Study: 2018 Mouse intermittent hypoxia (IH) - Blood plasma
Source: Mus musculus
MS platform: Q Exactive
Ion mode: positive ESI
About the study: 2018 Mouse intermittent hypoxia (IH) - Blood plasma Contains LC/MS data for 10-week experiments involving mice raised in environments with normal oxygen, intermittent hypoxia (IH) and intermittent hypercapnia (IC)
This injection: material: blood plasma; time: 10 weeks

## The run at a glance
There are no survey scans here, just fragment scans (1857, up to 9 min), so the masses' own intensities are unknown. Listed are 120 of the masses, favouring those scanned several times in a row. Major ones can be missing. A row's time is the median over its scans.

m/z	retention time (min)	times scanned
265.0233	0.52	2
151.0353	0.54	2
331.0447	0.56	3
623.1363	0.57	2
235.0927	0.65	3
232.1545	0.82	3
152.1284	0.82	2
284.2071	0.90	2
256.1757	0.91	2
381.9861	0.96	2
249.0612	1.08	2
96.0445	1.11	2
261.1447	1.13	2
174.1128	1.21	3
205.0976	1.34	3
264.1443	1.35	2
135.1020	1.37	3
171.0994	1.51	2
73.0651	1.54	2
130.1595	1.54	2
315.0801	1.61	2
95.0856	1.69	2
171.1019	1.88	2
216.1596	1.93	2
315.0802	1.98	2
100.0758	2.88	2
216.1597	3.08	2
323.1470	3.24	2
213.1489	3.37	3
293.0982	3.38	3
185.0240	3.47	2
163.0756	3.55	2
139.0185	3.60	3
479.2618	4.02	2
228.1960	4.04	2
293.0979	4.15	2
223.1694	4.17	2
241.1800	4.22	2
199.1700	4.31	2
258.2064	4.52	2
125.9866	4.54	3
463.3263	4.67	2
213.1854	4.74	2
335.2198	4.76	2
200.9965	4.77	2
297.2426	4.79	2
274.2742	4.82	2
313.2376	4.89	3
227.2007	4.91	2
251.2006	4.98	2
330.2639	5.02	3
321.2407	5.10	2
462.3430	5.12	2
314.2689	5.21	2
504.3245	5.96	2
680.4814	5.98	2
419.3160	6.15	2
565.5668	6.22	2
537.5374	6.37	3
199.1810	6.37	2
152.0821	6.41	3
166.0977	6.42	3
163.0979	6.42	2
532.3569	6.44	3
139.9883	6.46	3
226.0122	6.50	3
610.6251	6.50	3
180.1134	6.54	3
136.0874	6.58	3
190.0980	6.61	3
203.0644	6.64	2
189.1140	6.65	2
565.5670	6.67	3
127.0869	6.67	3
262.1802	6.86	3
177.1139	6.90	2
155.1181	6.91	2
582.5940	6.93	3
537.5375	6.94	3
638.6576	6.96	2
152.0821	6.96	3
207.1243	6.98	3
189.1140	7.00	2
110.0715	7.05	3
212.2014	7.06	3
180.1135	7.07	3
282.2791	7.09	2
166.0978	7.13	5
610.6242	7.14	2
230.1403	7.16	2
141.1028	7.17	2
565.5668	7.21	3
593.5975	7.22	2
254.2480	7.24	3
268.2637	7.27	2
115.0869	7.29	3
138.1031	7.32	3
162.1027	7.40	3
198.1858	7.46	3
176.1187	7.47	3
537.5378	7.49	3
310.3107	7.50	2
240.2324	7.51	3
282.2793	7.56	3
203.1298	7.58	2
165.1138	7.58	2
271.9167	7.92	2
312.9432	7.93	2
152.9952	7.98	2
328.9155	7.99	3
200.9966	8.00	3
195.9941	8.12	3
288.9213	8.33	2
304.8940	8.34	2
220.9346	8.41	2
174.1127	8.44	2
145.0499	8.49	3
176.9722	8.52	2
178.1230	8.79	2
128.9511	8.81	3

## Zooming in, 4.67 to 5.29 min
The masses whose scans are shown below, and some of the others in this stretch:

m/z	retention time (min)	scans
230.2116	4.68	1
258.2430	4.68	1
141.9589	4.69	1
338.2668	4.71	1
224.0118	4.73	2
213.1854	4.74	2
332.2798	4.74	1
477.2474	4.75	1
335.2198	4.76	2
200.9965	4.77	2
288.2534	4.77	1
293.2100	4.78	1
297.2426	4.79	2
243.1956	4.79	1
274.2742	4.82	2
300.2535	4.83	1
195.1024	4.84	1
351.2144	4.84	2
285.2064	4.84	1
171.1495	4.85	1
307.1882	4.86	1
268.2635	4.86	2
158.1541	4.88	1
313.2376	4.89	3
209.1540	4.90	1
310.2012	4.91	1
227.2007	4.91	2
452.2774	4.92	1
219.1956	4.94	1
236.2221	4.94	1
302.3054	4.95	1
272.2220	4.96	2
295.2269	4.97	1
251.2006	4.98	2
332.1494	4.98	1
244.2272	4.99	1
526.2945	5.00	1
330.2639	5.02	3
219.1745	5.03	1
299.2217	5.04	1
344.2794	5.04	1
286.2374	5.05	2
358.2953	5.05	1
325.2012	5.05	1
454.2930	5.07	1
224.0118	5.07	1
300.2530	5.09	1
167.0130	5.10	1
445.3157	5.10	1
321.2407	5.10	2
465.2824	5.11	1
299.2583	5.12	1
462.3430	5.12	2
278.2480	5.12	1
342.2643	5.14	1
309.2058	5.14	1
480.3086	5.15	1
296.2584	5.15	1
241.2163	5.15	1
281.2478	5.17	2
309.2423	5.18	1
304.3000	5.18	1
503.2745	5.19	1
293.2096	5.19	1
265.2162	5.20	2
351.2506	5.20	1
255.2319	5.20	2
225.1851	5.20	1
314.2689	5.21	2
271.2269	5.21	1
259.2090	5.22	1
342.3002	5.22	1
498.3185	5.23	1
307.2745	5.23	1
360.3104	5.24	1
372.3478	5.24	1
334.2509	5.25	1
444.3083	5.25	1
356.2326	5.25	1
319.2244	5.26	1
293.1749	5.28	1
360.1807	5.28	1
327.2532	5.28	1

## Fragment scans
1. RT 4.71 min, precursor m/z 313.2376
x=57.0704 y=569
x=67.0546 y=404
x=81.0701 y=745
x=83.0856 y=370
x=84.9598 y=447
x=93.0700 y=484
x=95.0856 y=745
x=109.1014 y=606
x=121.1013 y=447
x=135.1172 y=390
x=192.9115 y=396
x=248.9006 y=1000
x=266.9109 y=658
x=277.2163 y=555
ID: Tentative composition C18H33O4+.
Peak assignments: 277.2163: C18H29O2+; 135.1172: C10H15+; 121.1013: C9H13+; 109.1014: C8H13+; 95.0856: C7H11+; 93.0700: C7H9+; 83.0856: C6H11+; 81.0701: C6H9+; 67.0546: C5H7+; 57.0704: C4H9+

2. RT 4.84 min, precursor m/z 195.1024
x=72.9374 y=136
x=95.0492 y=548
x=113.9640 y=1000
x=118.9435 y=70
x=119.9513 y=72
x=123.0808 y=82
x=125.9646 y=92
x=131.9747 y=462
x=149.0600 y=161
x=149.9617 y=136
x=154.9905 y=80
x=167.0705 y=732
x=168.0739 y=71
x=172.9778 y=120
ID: C11H15O3+; most likely C11H14O3 as [M+H]+. No structure assigned. Some main peaks are unassigned, so the spectrum may be mixed.

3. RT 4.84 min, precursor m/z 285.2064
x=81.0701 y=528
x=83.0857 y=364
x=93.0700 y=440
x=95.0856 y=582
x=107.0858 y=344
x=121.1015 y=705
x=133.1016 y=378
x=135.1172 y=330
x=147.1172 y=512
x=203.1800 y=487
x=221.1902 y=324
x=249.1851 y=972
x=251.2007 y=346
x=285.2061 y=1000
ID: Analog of Nephromopsic acid (CCCCCCCCCCCCCC1OC(=O)C(C)C1C(=O)O); mass difference -42.0470, -C3H6. Likely C16H28O4, observed as [M+H]+. The formula is firmer than the structure.
Peak assignments: 285.2061: C16H29O4+ precursor; 249.1851: C16H25O2+; 221.1902: C15H25O+; 203.1800: C15H23+; 147.1172: C11H15+; 135.1172: C10H15+; 133.1016: C10H13+; 121.1015: C9H13+; 107.0858: C8H11+; 95.0856: C7H11+; 93.0700: C7H9+; 83.0857: C6H11+; 81.0701: C6H9+

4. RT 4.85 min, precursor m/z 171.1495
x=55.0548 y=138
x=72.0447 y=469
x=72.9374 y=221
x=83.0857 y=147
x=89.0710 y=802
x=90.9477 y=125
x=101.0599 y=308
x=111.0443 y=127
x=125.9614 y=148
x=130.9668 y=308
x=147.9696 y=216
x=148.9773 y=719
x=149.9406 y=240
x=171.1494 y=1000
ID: Ion formula C9H19N2O+; adduct and structure open. Some main peaks are unassigned, so the spectrum may be mixed.

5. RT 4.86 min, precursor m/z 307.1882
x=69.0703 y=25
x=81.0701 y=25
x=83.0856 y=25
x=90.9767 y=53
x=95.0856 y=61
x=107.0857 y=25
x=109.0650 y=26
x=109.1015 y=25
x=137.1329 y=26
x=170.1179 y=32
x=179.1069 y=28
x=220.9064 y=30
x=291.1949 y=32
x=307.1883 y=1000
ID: Appears at about the same time as scan 3, and together they fit one molecule, C16H28O4, as [M+H]+ there and [M+Na]+ here. So this ion is probably C16H28NaO4+.
Peak assignments: 307.1883: C16H28NaO4+ precursor; 179.1069: C11H15O2+; 137.1329: C10H17+; 109.1015: C8H13+; 109.0650: C7H9O+; 107.0857: C8H11+; 95.0856: C7H11+; 83.0856: C6H11+; 81.0701: C6H9+; 69.0703: C5H9+

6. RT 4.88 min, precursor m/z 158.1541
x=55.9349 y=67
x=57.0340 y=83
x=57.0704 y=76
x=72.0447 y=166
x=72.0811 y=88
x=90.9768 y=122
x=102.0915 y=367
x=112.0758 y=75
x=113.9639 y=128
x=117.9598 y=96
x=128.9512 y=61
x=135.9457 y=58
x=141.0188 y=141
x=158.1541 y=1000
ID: C9H20NO+; most likely C9H19NO as [M+H]+. No structure assigned.

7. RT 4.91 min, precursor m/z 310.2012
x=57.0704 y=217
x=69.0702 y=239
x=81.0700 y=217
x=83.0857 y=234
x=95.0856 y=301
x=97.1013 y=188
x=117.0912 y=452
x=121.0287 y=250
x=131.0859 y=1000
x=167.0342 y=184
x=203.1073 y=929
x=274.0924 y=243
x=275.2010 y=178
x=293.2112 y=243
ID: C17H28NO4+; most likely C17H24O4 as [M+NH4]+. No structure assigned.
Peak assignments: 167.0342: C8H7O4+; 131.0859: C10H11+; 121.0287: C7H5O2+; 117.0912: C6H13O2+; 97.1013: C7H13+; 95.0856: C7H11+; 83.0857: C6H11+; 81.0700: C6H9+; 69.0702: C5H9+; 57.0704: C4H9+

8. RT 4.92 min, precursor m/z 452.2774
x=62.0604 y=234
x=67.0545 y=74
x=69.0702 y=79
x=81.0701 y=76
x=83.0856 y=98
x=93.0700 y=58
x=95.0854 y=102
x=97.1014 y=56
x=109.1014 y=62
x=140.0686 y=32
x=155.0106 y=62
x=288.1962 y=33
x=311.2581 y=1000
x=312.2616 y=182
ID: LPE 16:1, C21H42NO7P, [M+H]+; lysophosphatidylethanolamine by its class-specific fragments.
Peak assignments: 311.2581: C19H35O3+; 155.0106: C3H8O5P+; 109.1014: C8H13+; 97.1014: C7H13+; 95.0854: C7H11+; 93.0700: C7H9+; 83.0856: C6H11+; 81.0701: C6H9+; 69.0702: C5H9+; 67.0545: C5H7+; 62.0604: C2H8NO+

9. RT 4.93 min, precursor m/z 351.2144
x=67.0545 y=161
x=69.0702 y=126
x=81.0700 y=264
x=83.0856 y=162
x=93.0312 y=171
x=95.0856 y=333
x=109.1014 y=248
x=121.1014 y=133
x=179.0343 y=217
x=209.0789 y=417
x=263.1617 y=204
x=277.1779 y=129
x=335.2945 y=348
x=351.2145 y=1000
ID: C18H32NaO5+; most likely C18H32O5 as [M+Na]+. No structure assigned.
Peak assignments: 351.2145: C18H32NaO5+ precursor; 277.1779: C15H26NaO3+; 263.1617: C14H24NaO3+; 209.0789: C9H14NaO4+; 121.1014: C9H13+; 109.1014: C8H13+; 95.0856: C7H11+; 93.0312: C4H6NaO+; 83.0856: C6H11+; 81.0700: C6H9+; 69.0702: C5H9+; 67.0545: C5H7+

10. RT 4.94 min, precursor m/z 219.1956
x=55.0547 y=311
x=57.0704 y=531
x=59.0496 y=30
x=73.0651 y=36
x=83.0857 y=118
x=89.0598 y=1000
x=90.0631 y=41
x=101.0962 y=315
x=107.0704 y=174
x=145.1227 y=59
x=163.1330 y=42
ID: Ion formula C12H27O3+; adduct and structure open. Likely class: Organooxygen compounds.
Peak assignments: 163.1330: C8H19O3+; 145.1227: C8H17O2+; 107.0704: C4H11O3+; 101.0962: C6H13O+; 83.0857: C6H11+; 57.0704: C4H9+; 55.0547: C4H7+

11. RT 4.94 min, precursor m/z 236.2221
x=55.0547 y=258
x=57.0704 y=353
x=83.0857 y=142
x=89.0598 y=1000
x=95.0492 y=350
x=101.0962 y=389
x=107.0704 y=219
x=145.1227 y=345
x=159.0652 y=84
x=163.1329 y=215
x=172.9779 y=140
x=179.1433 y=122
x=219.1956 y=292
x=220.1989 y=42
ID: Likely 1-[2-(2-butoxyethoxy)ethoxy]butane, CCCCOCCOCCOCCCC (C12H26O3, [M+NH4]+). Likely class: Organooxygen compounds.
Candidates for C12H26O3 [M+NH4]+, with the chance of each: 1-[2-(2-butoxyethoxy)ethoxy]butane, CCCCOCCOCCOCCCC (74%); none of these (26%)
Peak assignments: 219.1956: C12H27O3+; 163.1329: C8H19O3+ (piece *OCCOCCOCCCC); 107.0704: C4H11O3+; 101.0962: C6H13O+ (piece *CCOCCCC); 83.0857: C6H11+; 57.0704: C4H9+ (piece *CCCC); 55.0547: C4H7+

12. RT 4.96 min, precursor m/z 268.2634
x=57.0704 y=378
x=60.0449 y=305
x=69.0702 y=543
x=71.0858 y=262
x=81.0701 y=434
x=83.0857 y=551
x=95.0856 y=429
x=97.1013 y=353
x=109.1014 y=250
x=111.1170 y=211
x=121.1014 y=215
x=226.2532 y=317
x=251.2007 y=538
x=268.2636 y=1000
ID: Ion formula C17H34NO+; adduct and structure open.
Peak assignments: 268.2636: C17H34NO+ precursor; 226.2532: C15H32N+; 121.1014: C9H13+; 111.1170: C8H15+; 109.1014: C8H13+; 97.1013: C7H13+; 95.0856: C7H11+; 83.0857: C6H11+; 81.0701: C6H9+; 71.0858: C5H11+; 69.0702: C5H9+; 60.0449: C2H6NO+; 57.0704: C4H9+

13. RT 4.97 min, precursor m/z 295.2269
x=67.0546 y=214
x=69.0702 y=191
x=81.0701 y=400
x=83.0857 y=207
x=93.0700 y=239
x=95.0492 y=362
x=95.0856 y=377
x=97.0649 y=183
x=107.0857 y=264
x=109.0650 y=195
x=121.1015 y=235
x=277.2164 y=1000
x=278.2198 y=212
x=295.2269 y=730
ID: Ion formula C18H31O3+; adduct and structure open.
Peak assignments: 295.2269: C18H31O3+ precursor; 277.2164: C18H29O2+; 121.1015: C9H13+; 109.0650: C7H9O+; 107.0857: C8H11+; 97.0649: C6H9O+; 95.0856: C7H11+; 95.0492: C6H7O+; 93.0700: C7H9+; 83.0857: C6H11+; 81.0701: C6H9+; 69.0702: C5H9+; 67.0546: C5H7+

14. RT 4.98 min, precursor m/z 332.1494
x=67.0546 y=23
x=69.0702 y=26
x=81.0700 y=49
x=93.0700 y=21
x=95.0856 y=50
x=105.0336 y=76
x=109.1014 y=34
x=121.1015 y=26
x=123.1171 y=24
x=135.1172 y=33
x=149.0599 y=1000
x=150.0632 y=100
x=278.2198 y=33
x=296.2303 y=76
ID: Best structure, with high confidence: Diethylene glycol dibenzoate, O=C(OCCOCCOC(=O)c1ccccc1)c1ccccc1 (C18H18O5, [M+NH4]+). Likely class: Benzene and substituted derivatives.
Candidates for C18H18O5 [M+NH4]+, with the chance of each: Diethylene glycol dibenzoate, O=C(OCCOCCOC(=O)c1ccccc1)c1ccccc1 (93%); none of these (7%)
Peak assignments: 149.0599: C9H9O2+ (piece *CCOC(=O)c1ccccc1); 105.0336: C7H5O+ benzoyl; 95.0856: C7H11+; 81.0700: C6H9+

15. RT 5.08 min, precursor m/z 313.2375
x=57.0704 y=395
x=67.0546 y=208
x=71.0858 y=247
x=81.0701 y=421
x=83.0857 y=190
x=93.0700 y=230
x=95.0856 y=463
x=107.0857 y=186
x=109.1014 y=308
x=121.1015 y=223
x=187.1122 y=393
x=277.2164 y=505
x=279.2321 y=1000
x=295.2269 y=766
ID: Ion formula C18H33O4+; adduct and structure open.
Peak assignments: 295.2269: C18H31O3+; 277.2164: C18H29O2+; 121.1015: C9H13+; 109.1014: C8H13+; 107.0857: C8H11+; 95.0856: C7H11+; 93.0700: C7H9+; 83.0857: C6H11+; 81.0701: C6H9+; 71.0858: C5H11+; 67.0546: C5H7+; 57.0704: C4H9+

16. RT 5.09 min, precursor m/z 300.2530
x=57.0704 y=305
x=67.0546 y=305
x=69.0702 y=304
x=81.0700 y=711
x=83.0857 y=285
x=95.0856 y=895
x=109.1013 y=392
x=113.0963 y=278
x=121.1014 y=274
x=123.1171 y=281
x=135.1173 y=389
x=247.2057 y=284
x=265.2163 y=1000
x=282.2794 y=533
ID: Tentative composition C17H34NO3+.
Peak assignments: 265.2163: C17H29O2+; 247.2057: C17H27O+; 135.1173: C10H15+; 123.1171: C9H15+; 121.1014: C9H13+; 113.0963: C7H13O+; 109.1013: C8H13+; 95.0856: C7H11+; 83.0857: C6H11+; 81.0700: C6H9+; 69.0702: C5H9+; 67.0546: C5H7+; 57.0704: C4H9+

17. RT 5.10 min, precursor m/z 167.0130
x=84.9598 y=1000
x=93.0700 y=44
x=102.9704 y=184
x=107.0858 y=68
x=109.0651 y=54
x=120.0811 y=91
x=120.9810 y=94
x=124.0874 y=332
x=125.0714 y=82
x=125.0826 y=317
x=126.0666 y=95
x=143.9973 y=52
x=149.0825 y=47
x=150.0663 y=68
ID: Unknown.

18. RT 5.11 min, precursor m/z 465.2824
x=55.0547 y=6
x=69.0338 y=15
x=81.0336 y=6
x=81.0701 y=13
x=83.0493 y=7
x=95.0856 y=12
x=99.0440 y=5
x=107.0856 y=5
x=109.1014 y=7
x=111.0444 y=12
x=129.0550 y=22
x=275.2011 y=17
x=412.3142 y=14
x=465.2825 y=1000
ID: C24H42NaO7+; most likely C24H42O7 as [M+Na]+. No structure assigned. This ion alone may not settle the call.
Peak assignments: 465.2825: C24H42NaO7+ precursor; 275.2011: C18H27O2+; 129.0550: C6H9O3+; 111.0444: C6H7O2+; 109.1014: C8H13+; 107.0856: C8H11+; 99.0440: C5H7O2+; 95.0856: C7H11+; 83.0493: C5H7O+; 81.0701: C6H9+; 81.0336: C5H5O+; 69.0338: C4H5O+; 55.0547: C4H7+

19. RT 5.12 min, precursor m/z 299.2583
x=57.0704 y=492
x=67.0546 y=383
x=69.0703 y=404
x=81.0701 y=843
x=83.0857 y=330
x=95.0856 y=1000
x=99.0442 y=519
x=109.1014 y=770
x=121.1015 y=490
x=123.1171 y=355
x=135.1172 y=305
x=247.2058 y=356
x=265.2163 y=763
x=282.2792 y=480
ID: Probably FA 18:1;O, C18H34O3, as [M+H]+.
Peak assignments: 265.2163: C17H29O2+; 247.2058: C17H27O+; 135.1172: C10H15+; 123.1171: C9H15+; 121.1015: C9H13+; 109.1014: C8H13+; 99.0442: C5H7O2+; 95.0856: C7H11+; 83.0857: C6H11+; 81.0701: C6H9+; 69.0703: C5H9+; 67.0546: C5H7+; 57.0704: C4H9+

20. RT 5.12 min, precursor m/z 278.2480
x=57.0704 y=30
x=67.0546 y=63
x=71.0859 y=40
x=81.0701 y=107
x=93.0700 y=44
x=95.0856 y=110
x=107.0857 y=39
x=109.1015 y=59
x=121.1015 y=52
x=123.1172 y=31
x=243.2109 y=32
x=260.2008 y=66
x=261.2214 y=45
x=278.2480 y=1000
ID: Probably FA 18:3 amide, C18H31NO, as [M+H]+.
Peak assignments: 278.2480: C18H32NO+ precursor; 261.2214: C18H29O+; 243.2109: C18H27+; 123.1172: C9H15+; 121.1015: C9H13+; 109.1015: C8H13+; 107.0857: C8H11+; 95.0856: C7H11+; 93.0700: C7H9+; 81.0701: C6H9+; 71.0859: C5H11+; 67.0546: C5H7+; 57.0704: C4H9+

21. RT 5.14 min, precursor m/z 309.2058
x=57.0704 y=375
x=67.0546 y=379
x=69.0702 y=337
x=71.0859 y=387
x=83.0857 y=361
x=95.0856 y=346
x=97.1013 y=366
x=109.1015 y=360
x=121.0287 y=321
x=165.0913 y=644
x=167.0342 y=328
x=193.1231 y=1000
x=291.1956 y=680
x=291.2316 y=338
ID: C18H29O4+; most likely C18H28O4 as [M+H]+. No structure assigned.
Peak assignments: 291.1956: C18H27O3+; 193.1231: C12H17O2+; 167.0342: C8H7O4+; 165.0913: C10H13O2+; 121.0287: C7H5O2+; 109.1015: C8H13+; 97.1013: C7H13+; 95.0856: C7H11+; 83.0857: C6H11+; 71.0859: C5H11+; 69.0702: C5H9+; 67.0546: C5H7+; 57.0704: C4H9+

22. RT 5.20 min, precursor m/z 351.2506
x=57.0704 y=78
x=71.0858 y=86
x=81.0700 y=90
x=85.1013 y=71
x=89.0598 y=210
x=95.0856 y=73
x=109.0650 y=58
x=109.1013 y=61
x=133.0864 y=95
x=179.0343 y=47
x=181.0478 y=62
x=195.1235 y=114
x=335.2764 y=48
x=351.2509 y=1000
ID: C19H36NaO4+; most likely C19H36O4 as [M+Na]+. No structure assigned.
Peak assignments: 351.2509: C19H36NaO4+ precursor; 181.0478: C7H10NaO4+; 109.1013: C8H13+; 109.0650: C7H9O+; 95.0856: C7H11+; 85.1013: C6H13+; 81.0700: C6H9+; 71.0858: C5H11+; 57.0704: C4H9+

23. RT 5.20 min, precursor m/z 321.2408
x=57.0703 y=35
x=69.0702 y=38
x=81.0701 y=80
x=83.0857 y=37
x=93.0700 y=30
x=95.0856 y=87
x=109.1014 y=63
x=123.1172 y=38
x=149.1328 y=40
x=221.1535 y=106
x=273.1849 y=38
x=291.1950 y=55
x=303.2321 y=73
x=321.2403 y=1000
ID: Comes out with scan 19, and the two masses fit one molecule, C18H34O3, as [M+H]+ there and [M+Na]+ here. That would make the ion C18H34NaO3+.
Peak assignments: 321.2403: C18H34NaO3+ precursor; 149.1328: C11H17+; 123.1172: C9H15+; 109.1014: C8H13+; 95.0856: C7H11+; 93.0700: C7H9+; 83.0857: C6H11+; 81.0701: C6H9+; 69.0702: C5H9+; 57.0703: C4H9+

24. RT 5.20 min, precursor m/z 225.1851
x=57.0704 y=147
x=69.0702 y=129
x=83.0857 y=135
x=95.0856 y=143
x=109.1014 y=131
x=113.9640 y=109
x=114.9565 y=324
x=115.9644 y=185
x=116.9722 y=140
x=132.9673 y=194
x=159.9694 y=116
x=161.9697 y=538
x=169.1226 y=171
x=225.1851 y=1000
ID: Tentative composition C14H25O2+.

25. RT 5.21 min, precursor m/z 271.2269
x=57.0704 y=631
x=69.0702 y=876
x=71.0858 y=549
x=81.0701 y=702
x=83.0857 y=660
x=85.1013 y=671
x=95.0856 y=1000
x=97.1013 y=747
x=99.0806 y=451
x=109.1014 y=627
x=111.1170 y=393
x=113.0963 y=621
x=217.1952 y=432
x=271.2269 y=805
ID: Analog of FA 18:2;O; mass difference -26.0157, -C2H2. Likely C16H30O3, observed as [M+H]+. Reads as C2H2 fewer. The formula is firmer than the structure.
Peak assignments: 271.2269: C16H31O3+ precursor; 217.1952: C16H25+; 113.0963: C7H13O+; 111.1170: C8H15+; 109.1014: C8H13+; 99.0806: C6H11O+; 97.1013: C7H13+; 95.0856: C7H11+; 85.1013: C6H13+; 83.0857: C6H11+; 81.0701: C6H9+; 71.0858: C5H11+; 69.0702: C5H9+; 57.0704: C4H9+

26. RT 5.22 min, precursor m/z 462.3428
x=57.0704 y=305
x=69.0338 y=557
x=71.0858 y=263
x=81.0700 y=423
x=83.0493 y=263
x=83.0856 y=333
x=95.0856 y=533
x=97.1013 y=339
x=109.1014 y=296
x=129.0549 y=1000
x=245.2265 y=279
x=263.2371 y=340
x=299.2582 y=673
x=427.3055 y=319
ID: C24H48NO7+; most likely C24H44O7 as [M+NH4]+. No structure assigned.
Candidates for C24H44O7 [M+NH4]+, with the chance of each: 9-(5-carboxypentanoyloxy)-10-hydroxyoctadecanoic acid, CCCCCCCCC(O)C(CCCCCCCC(=O)O)OC(=O)CCCCC(=O)O (6%); CCCCCCCCC1OC1CCCCCCCC(=O)OCC(O)C1OCC(O)C1O (in silico) (4%); CCCCCCCCC1OC1CCCCCCCC(=O)OC(CO)C1OCC(O)C1O (in silico) (3%); none of these (87%)
Peak assignments: 427.3055: C24H43O6+; 299.2582: C18H35O3+; 245.2265: C18H29+; 129.0549: C6H9O3+; 109.1014: C8H13+; 97.1013: C7H13+; 95.0856: C7H11+; 83.0856: C6H11+; 83.0493: C5H7O+; 81.0700: C6H9+; 71.0858: C5H11+; 69.0338: C4H5O+; 57.0704: C4H9+

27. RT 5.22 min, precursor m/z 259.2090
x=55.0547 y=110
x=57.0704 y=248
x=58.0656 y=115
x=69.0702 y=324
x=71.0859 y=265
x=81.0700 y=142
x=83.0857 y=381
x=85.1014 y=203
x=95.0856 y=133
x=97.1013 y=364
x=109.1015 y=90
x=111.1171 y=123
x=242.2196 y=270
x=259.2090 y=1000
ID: Tentative composition C15H31OS+.
Peak assignments: 259.2090: C15H31OS+ precursor; 111.1171: C8H15+; 109.1015: C8H13+; 97.1013: C7H13+; 95.0856: C7H11+; 85.1014: C6H13+; 83.0857: C6H11+; 81.0700: C6H9+; 71.0859: C5H11+; 69.0702: C5H9+; 57.0704: C4H9+; 55.0547: C4H7+

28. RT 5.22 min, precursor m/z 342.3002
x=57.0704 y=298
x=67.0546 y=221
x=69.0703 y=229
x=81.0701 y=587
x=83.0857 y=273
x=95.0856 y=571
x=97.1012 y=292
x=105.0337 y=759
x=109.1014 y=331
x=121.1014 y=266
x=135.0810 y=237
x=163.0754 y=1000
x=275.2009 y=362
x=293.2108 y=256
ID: Tentative composition C20H40NO3+.
Peak assignments: 135.0810: C9H11O+; 121.1014: C9H13+; 109.1014: C8H13+; 105.0337: C7H5O+; 97.1012: C7H13+; 95.0856: C7H11+; 83.0857: C6H11+; 81.0701: C6H9+; 69.0703: C5H9+; 67.0546: C5H7+; 57.0704: C4H9+

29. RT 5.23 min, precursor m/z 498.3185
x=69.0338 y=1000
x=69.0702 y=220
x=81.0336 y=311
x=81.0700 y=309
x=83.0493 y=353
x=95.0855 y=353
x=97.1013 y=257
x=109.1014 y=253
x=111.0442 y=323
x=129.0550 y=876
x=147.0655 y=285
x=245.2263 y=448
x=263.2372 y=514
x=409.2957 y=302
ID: Ranked ion formulas (unconfirmed): C23H49NO8P+, score 0.17; C25H44N3O7+, score 0.12. Fragments with one fitting formula: 147.0655 C6H11O4+, 129.0550 C6H9O3+, 111.0442 C6H7O2+, 109.1014 C8H13+, 97.1013 C7H13+, 95.0855 C7H11+, 83.0493 C5H7O+, 81.0700 C6H9+, 81.0336 C5H5O+, 69.0702 C5H9+, 69.0338 C4H5O+.

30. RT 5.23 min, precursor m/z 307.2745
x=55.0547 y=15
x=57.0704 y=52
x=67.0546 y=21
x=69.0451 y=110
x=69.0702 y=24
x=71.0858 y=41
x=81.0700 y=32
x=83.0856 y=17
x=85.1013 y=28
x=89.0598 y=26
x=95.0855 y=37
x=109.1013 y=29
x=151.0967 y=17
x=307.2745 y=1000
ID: Tentative composition C19H35N2O+.
Peak assignments: 307.2745: C19H35N2O+ precursor; 109.1013: C8H13+; 95.0855: C7H11+; 85.1013: C6H13+; 83.0856: C6H11+; 81.0700: C6H9+; 71.0858: C5H11+; 69.0702: C5H9+; 69.0451: C3H5N2+; 67.0546: C5H7+; 57.0704: C4H9+; 55.0547: C4H7+

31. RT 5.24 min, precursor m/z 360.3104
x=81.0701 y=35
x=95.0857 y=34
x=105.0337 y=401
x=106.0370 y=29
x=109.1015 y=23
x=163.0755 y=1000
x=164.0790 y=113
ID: Ion formula C20H42NO4+; adduct and structure open. This ion alone may not settle the call.

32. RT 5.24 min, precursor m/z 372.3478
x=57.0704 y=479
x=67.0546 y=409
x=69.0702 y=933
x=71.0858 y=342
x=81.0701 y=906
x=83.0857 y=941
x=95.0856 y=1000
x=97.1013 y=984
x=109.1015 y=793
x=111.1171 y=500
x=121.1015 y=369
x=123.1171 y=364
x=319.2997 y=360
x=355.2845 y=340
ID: Ion formula C22H46NO3+; adduct and structure open.
Peak assignments: 319.2997: C22H39O+; 123.1171: C9H15+; 121.1015: C9H13+; 111.1171: C8H15+; 109.1015: C8H13+; 97.1013: C7H13+; 95.0856: C7H11+; 83.0857: C6H11+; 81.0701: C6H9+; 71.0858: C5H11+; 69.0702: C5H9+; 67.0546: C5H7+; 57.0704: C4H9+

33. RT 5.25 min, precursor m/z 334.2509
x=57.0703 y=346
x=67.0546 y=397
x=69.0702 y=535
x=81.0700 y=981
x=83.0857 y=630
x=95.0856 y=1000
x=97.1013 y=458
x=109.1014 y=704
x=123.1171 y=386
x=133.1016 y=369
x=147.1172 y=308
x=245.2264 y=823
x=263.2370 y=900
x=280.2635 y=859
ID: Fragments with one fitting formula: 147.1172 C11H15+, 133.1016 C10H13+, 123.1171 C9H15+, 109.1014 C8H13+, 97.1013 C7H13+, 95.0856 C7H11+, 83.0857 C6H11+, 81.0700 C6H9+, 69.0702 C5H9+, 67.0546 C5H7+, 57.0703 C4H9+.

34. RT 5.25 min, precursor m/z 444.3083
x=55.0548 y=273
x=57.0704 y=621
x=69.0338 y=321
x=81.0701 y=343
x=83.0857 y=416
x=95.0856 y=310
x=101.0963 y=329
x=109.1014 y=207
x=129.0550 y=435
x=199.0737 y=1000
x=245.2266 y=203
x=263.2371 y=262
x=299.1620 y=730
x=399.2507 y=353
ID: Losses from the precursor: C2H7N to 399.2507. Fragments with one fitting formula: 129.0550 C6H9O3+, 109.1014 C8H13+, 101.0963 C6H13O+, 95.0856 C7H11+, 83.0857 C6H11+, 81.0701 C6H9+, 69.0338 C4H5O+, 57.0704 C4H9+, 55.0548 C4H7+.

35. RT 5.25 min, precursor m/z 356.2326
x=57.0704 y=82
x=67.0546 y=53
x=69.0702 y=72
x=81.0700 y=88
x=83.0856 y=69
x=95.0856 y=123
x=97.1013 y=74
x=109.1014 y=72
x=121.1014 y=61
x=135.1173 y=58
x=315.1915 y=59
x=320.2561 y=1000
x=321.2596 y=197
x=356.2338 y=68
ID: Losses from the precursor: HCl to 320.2561. Fragments with one fitting formula: 135.1173 C10H15+, 121.1014 C9H13+, 109.1014 C8H13+, 97.1013 C7H13+, 95.0856 C7H11+, 83.0856 C6H11+, 81.0700 C6H9+, 69.0702 C5H9+, 67.0546 C5H7+, 57.0704 C4H9+.

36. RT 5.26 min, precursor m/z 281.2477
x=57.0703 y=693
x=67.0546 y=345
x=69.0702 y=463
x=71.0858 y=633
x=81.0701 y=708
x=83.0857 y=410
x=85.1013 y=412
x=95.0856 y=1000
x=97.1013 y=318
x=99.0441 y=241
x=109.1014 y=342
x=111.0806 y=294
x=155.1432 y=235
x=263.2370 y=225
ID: Appears at about the same time as scan 19, and together they fit one molecule, C18H34O3, as [M+H]+ there and [M+H-H2O]+ here. So this ion is probably C18H33O2+.
Peak assignments: 263.2370: C18H31O+; 155.1432: C10H19O+; 111.0806: C7H11O+; 109.1014: C8H13+; 99.0441: C5H7O2+; 97.1013: C7H13+; 95.0856: C7H11+; 85.1013: C6H13+; 83.0857: C6H11+; 81.0701: C6H9+; 71.0858: C5H11+; 69.0702: C5H9+; 67.0546: C5H7+; 57.0703: C4H9+

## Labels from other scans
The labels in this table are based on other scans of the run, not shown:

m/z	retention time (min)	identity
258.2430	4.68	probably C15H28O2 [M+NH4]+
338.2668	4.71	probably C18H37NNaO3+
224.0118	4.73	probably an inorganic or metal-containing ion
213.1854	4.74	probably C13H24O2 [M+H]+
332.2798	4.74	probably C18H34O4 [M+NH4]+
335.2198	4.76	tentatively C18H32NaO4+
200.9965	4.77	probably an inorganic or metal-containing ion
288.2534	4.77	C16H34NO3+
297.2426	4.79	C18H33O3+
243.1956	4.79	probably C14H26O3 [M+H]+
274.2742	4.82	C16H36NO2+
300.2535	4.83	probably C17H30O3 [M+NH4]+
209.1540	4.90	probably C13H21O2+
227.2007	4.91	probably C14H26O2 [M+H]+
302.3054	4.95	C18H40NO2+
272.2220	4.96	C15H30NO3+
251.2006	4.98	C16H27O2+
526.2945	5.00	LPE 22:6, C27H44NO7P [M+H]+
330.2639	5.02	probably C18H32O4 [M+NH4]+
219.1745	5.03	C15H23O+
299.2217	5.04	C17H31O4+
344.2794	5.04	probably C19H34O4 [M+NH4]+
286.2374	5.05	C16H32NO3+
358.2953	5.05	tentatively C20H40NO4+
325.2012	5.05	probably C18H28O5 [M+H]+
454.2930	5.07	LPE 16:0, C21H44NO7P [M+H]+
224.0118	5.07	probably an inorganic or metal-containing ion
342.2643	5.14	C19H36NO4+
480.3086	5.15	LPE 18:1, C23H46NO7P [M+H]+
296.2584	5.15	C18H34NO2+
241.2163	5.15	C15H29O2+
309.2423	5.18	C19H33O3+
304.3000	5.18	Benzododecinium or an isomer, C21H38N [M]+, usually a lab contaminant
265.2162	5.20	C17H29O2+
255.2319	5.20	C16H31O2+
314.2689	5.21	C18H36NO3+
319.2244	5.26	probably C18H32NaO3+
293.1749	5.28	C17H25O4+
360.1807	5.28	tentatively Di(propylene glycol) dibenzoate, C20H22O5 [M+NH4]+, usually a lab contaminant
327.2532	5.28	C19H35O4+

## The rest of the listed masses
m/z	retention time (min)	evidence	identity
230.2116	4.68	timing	probably [M+NH4]+ of the molecule that gives 213.1854 (C13H24O2)
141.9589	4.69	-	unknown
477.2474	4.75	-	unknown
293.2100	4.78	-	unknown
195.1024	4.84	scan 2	probably C11H14O3 [M+H]+ (the spectrum may be mixed)
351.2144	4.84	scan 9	probably C18H32O5 [M+Na]+
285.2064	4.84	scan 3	probably C16H28O4 [M+H]+
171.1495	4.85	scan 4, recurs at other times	probably C9H19N2O+ (the spectrum may be mixed) (perhaps background, or a peak's tail)
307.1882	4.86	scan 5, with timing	probably [M+Na]+ of the molecule that gives 285.2064 (C16H28O4)
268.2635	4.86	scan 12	C17H34NO+
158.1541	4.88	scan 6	probably C9H19NO [M+H]+
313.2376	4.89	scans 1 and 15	tentatively C18H33O4+
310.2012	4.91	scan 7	probably C17H24O4 [M+NH4]+
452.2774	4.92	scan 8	LPE 16:1, C21H42NO7P [M+H]+
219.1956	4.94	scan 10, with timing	probably [M+H]+ of the molecule that gives 236.2221 (likely 1-[2-(2-butoxyethoxy)ethoxy]butane), usually a lab contaminant
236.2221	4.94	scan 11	likely 1-[2-(2-butoxyethoxy)ethoxy]butane, C12H26O3 [M+NH4]+, usually a lab contaminant
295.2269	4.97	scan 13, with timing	probably [M+H-H2O]+ of the molecule that gives 330.2639 (C18H32O4)
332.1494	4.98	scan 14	Diethylene glycol dibenzoate, C18H18O5 [M+NH4]+, usually a lab contaminant
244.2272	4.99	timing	probably [M+NH4]+ of the molecule that gives 227.2007 (C14H26O2)
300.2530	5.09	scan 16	tentatively C17H34NO3+
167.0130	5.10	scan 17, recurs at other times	unknown (perhaps background, or a peak's tail)
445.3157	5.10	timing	probably [M+H]+ of the molecule that gives 462.3430 (C24H44O7)
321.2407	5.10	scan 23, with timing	probably [M+Na]+ of the molecule that gives 299.2583 (likely FA 18:1;O)
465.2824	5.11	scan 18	probably C24H42O7 [M+Na]+
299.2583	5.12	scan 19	likely FA 18:1;O, C18H34O3 [M+H]+
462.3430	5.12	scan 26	probably C24H44O7 [M+NH4]+
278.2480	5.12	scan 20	likely FA 18:3 amide, C18H31NO [M+H]+
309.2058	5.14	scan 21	probably C18H28O4 [M+H]+
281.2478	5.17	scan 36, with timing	probably [M+H-H2O]+ of the molecule that gives 299.2583 (likely FA 18:1;O)
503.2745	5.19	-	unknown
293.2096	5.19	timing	probably [M+Na]+ of the molecule that gives 271.2269 (C16H30O3)
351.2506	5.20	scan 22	probably C19H36O4 [M+Na]+
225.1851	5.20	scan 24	tentatively C14H25O2+
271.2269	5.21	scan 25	probably C16H30O3 [M+H]+
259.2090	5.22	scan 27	tentatively C15H31OS+
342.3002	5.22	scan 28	tentatively C20H40NO3+
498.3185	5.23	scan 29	unknown
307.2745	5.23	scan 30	tentatively C19H35N2O+
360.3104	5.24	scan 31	probably C20H42NO4+
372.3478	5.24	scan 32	C22H46NO3+
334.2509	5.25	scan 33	unknown
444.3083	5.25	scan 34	unknown
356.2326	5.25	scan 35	unknown

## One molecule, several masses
- At 4.74 min, 2 masses probably come from one molecule, C13H24O2: 213.1854 [M+H]+ and 230.2116 [M+NH4]+.
- At 4.84 min, 2 masses probably come from one molecule, C16H28O4: 285.2064 [M+H]+ and 307.1882 [M+Na]+.
- At 4.91 min, 2 masses probably come from one molecule, C14H26O2: 227.2007 [M+H]+ and 244.2272 [M+NH4]+.
- At 4.94 min, 2 masses probably come from one molecule, likely 1-[2-(2-butoxyethoxy)ethoxy]butane (C12H26O3), usually a lab contaminant: 236.2221 [M+NH4]+ and 219.1956 [M+H]+.
- At 5.02 min, 2 masses probably come from one molecule, C18H32O4: 330.2639 [M+NH4]+ and 295.2269 [M+H-H2O]+.
- At 5.12 min, 3 masses probably come from one molecule, likely FA 18:1;O (C18H34O3): 299.2583 [M+H]+, 321.2407 [M+Na]+ and 281.2478 [M+H-H2O]+.
- At 5.12 min, 2 masses probably come from one molecule, C24H44O7: 462.3430 [M+NH4]+ and 445.3157 [M+H]+.
- At 5.21 min, 2 masses probably come from one molecule, C16H30O3: 271.2269 [M+H]+ and 293.2096 [M+Na]+.